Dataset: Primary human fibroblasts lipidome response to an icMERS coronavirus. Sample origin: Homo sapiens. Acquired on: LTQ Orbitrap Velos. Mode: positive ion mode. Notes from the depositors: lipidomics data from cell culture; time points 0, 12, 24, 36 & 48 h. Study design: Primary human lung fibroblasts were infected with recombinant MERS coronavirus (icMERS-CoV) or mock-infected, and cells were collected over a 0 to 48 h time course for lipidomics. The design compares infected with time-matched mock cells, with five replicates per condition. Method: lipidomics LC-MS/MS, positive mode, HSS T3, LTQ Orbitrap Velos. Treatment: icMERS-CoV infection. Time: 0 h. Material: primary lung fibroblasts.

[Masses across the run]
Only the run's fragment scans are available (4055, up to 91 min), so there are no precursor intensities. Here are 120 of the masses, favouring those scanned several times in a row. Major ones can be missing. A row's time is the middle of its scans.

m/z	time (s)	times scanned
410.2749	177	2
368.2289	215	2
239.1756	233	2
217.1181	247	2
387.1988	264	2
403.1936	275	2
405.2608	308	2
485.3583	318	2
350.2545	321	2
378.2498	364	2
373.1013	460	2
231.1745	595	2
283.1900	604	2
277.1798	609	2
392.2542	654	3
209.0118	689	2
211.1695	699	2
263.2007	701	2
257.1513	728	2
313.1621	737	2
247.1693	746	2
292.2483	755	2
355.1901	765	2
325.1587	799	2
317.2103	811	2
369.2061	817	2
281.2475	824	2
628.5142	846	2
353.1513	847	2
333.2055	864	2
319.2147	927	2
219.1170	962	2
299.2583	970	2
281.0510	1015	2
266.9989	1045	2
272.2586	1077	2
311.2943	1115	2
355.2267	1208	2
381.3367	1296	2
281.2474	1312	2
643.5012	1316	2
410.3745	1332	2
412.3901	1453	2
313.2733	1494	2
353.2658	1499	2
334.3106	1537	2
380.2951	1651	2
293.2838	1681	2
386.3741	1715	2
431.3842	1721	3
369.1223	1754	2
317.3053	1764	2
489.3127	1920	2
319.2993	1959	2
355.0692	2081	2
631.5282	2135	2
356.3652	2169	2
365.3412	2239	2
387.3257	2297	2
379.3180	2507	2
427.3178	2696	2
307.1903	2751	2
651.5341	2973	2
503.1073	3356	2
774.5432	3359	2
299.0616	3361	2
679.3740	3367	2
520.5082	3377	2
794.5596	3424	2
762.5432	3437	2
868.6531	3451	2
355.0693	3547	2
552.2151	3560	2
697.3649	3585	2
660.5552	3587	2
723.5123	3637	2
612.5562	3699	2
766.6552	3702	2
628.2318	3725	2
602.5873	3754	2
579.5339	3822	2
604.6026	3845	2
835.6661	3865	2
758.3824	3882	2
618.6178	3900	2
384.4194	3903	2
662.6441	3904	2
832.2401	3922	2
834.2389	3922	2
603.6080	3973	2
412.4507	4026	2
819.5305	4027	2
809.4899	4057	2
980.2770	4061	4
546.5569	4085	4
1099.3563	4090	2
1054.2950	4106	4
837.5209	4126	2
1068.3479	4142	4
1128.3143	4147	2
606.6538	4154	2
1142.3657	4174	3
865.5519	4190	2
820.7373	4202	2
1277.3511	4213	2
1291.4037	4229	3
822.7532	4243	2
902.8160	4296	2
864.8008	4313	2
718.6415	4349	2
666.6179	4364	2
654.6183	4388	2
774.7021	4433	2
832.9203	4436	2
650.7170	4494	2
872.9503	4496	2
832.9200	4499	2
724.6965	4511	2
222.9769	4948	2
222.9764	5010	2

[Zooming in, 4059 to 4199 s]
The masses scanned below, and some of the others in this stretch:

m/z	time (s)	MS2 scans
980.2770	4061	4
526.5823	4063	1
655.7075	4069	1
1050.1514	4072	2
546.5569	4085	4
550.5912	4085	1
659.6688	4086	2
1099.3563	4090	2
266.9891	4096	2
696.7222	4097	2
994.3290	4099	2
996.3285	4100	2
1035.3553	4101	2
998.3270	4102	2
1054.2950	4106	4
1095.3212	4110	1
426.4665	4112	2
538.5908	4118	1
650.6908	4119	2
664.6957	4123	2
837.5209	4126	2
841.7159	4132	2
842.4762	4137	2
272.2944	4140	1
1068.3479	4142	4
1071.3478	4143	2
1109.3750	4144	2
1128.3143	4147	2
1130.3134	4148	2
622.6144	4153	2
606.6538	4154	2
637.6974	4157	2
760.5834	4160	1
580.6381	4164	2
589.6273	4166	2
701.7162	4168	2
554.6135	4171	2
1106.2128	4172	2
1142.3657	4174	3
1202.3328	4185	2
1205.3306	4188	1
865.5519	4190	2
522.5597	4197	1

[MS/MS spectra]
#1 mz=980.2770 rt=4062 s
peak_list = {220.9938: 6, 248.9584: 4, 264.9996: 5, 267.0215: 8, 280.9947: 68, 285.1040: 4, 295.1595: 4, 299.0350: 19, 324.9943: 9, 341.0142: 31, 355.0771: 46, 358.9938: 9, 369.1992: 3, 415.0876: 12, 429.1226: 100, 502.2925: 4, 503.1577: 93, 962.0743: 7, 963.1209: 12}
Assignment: Likely siloxane background ion. A better scan would help confirm this.

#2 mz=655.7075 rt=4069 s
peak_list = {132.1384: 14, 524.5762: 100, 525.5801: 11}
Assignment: Likely inorganic or metal-containing ion.

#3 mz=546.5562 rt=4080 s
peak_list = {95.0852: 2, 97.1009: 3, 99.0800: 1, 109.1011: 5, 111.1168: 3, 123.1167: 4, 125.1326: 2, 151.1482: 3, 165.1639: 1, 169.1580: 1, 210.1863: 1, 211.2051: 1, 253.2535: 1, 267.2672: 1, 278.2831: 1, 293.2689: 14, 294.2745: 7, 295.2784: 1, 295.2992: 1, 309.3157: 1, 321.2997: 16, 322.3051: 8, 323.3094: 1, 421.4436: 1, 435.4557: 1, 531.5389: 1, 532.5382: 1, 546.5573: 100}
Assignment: Fragments with one fitting formula: 165.1639 C12H21+, 151.1482 C11H19+, 125.1326 C9H17+, 123.1167 C9H15+, 111.1168 C8H15+, 109.1011 C8H13+, 99.0800 C6H11O+, 97.1009 C7H13+, 95.0852 C7H11+.

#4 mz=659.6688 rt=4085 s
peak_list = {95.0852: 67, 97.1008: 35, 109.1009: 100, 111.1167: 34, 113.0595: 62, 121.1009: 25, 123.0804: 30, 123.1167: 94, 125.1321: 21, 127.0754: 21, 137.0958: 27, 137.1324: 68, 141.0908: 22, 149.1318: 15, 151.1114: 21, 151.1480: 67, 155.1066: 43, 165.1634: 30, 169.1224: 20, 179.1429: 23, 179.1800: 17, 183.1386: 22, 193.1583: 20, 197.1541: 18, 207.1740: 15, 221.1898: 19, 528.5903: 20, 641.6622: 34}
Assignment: Formula only (level 4): ion C45H87O2+; adduct uncertain.
Peaks:
95.0852: C7H11+
97.1008: C7H13+
109.1009: C8H13+
111.1167: C8H15+
113.0595: C6H9O2+
121.1009: C9H13+
123.0804: C8H11O+
123.1167: C9H15+
125.1321: C9H17+
127.0754: C7H11O2+
137.0958: C9H13O+
137.1324: C10H17+
141.0908: C8H13O2+
149.1318: C11H17+
151.1114: C10H15O+
151.1480: C11H19+
155.1066: C9H15O2+
165.1634: C12H21+
169.1224: C10H17O2+
179.1429: C12H19O+
179.1800: C13H23+
183.1386: C11H19O2+
193.1583: C13H21O+
197.1541: C12H21O2+
207.1740: C14H23O+
221.1898: C15H25O+

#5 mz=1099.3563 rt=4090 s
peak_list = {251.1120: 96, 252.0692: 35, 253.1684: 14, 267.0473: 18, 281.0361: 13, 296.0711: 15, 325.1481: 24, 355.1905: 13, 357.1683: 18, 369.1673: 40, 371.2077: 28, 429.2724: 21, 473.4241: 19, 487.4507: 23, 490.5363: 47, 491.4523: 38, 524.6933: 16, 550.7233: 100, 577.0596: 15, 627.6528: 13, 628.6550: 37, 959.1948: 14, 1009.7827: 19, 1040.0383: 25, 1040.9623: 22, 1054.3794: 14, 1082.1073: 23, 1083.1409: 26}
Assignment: Likely siloxane background ion. A better scan would help confirm this.

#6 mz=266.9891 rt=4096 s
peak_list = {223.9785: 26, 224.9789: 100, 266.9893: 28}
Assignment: Likely inorganic or metal-containing ion.

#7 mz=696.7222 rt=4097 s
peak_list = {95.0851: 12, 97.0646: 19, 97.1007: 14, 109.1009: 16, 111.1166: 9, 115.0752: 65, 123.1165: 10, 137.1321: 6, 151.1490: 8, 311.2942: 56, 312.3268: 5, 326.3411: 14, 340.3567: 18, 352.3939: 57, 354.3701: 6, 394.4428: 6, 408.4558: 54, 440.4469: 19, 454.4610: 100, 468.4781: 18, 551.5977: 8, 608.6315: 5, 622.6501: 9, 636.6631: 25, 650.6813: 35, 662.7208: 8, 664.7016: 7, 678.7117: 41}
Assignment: Ranked ion formulas (unconfirmed): C45H94NO3+ 0.89. If right, neutral C45H93NO3, [M+H]+. Assuming C45H94NO3+: fragments: 678.7117 C45H92NO2+, 650.6813 C43H88NO2+, 636.6631 C42H86NO2+, 622.6501 C41H84NO2+, 608.6315 C40H82NO2+, 468.4781 C30H62NO2+, 454.4610 C29H60NO2+, 440.4469 C28H58NO2+, 408.4558 C28H58N+, 352.3939 C24H50N+, 340.3567 C22H46NO+, 326.3411 C21H44NO+, 312.3268 C20H42NO+, 311.2942 C20H39O2+, 151.1490 C11H19+, 137.1321 C10H17+, 123.1165 C9H15+, 115.0752 C6H11O2+, 111.1166 C8H15+, 109.1009 C8H13+, 97.1007 C7H13+, 97.0646 C6H9O+, 95.0851 C7H11+. Losses from the precursor: H2O to 678.7117, C2H6O to 650.6813.

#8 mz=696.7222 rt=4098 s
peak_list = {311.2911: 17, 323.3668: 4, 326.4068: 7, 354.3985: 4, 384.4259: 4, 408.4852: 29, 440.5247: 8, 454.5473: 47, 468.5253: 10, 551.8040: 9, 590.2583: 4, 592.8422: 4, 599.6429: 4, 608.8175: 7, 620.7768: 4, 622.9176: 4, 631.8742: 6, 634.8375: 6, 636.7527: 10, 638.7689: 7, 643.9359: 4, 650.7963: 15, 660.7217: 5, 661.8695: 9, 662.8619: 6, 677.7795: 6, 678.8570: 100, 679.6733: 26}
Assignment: Likely inorganic or metal-containing ion.

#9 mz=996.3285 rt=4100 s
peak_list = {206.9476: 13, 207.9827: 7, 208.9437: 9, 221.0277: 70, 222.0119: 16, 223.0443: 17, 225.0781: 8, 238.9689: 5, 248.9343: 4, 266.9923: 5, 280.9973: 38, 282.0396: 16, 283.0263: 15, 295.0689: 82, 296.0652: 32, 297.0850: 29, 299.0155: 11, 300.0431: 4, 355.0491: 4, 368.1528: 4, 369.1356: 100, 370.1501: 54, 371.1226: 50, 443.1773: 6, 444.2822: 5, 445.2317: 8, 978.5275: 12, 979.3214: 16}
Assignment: Likely siloxane background ion. A better scan would help confirm this.

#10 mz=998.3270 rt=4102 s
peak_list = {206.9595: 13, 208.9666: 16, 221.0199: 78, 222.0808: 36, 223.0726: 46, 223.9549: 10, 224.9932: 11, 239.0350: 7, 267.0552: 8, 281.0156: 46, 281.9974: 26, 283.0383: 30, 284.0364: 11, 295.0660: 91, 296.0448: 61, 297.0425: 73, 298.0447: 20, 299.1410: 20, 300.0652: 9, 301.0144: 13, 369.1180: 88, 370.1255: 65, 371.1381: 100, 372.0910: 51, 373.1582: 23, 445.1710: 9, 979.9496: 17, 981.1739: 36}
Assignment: Likely siloxane background ion. A better scan would help confirm this.

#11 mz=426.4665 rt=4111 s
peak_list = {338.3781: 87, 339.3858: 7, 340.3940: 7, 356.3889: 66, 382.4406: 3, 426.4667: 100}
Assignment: The ion is C28H60NO+. Class: Organonitrogen compounds.
Peaks:
338.3781: C23H48N+ (loss of C5H12O)
340.3940: C23H50N+ (loss of C5H10O)
356.3889: C23H50NO+ (loss of C5H10)
426.4667: precursor

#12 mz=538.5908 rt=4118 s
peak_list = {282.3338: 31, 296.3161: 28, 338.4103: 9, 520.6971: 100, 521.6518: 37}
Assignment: Likely inorganic or metal-containing ion.

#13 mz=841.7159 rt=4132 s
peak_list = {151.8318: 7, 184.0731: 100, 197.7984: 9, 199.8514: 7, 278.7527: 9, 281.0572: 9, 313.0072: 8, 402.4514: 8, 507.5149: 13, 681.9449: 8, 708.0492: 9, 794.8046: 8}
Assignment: SM 44:2;O2, C49H97N2O6P, [M+H]+; sphingomyelin by its class-specific fragments. Sum composition; the individual chains are not resolved.
Peaks:
184.0731: C5H15NO4P+
507.5149: C34H67O2+

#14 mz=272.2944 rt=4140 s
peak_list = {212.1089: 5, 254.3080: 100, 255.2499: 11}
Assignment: Best ion formula, uncertain: C17H38NO+. A better scan would help confirm this. Some main peaks are unassigned, so the spectrum may be mixed.

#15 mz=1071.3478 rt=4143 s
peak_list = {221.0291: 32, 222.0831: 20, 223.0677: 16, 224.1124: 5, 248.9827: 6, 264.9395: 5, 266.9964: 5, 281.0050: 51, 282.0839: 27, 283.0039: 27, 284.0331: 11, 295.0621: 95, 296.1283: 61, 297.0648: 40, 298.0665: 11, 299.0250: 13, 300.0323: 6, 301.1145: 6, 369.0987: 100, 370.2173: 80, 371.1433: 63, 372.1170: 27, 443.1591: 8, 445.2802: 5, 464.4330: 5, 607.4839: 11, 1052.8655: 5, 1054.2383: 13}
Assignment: Likely siloxane background ion. A better scan would help confirm this.

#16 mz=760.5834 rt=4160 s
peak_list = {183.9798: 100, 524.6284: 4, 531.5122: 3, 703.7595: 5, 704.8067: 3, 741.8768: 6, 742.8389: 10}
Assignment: Tentatively the lipid PC 34:1 (C42H82NO8P, [M+H]+).

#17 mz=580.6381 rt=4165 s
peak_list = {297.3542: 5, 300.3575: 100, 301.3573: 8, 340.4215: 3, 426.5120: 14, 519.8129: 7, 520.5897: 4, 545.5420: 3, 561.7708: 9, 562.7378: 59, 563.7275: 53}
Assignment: The ion is C39H82NO+. A better scan would help confirm this.

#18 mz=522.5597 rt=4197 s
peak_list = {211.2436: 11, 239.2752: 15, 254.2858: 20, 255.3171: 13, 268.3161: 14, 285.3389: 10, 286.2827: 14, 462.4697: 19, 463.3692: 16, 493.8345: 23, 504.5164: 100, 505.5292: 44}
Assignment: Best ion formula, uncertain: C35H72NO+. A better scan would help confirm this.

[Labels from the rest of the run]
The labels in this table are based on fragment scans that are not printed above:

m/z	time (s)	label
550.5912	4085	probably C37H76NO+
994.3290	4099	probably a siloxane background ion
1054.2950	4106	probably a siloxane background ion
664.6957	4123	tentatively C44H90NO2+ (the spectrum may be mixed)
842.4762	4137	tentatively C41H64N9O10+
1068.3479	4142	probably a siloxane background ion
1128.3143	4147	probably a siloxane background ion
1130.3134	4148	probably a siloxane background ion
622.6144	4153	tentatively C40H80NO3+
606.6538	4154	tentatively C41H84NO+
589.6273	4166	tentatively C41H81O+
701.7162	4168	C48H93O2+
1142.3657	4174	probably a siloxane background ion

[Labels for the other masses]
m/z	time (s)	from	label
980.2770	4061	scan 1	probably a siloxane background ion
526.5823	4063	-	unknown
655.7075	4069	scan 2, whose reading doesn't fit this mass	unknown
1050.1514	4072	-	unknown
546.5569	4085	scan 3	unknown
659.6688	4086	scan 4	C45H87O2+
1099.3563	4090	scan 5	probably a siloxane background ion
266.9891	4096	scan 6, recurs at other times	probably an inorganic or metal-containing ion (perhaps background, or a peak's tail)
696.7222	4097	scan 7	unknown
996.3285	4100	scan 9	probably a siloxane background ion
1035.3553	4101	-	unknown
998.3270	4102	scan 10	probably a siloxane background ion
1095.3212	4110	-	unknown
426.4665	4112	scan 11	C28H60NO+
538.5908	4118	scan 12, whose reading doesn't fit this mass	unknown
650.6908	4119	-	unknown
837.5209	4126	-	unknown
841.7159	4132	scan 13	SM 44:2;O2, C49H97N2O6P [M+H]+
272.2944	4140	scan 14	tentatively C17H38NO+ (the spectrum may be mixed)
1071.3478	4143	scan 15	probably a siloxane background ion
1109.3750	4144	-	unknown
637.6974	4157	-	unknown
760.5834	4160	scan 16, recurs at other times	tentatively PC 34:1, C42H82NO8P [M+H]+ (perhaps background, or a peak's tail)
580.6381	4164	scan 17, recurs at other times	probably C39H82NO+ (perhaps background, or a peak's tail)
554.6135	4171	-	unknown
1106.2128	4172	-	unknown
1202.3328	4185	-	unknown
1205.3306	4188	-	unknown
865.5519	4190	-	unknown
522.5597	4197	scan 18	tentatively C35H72NO+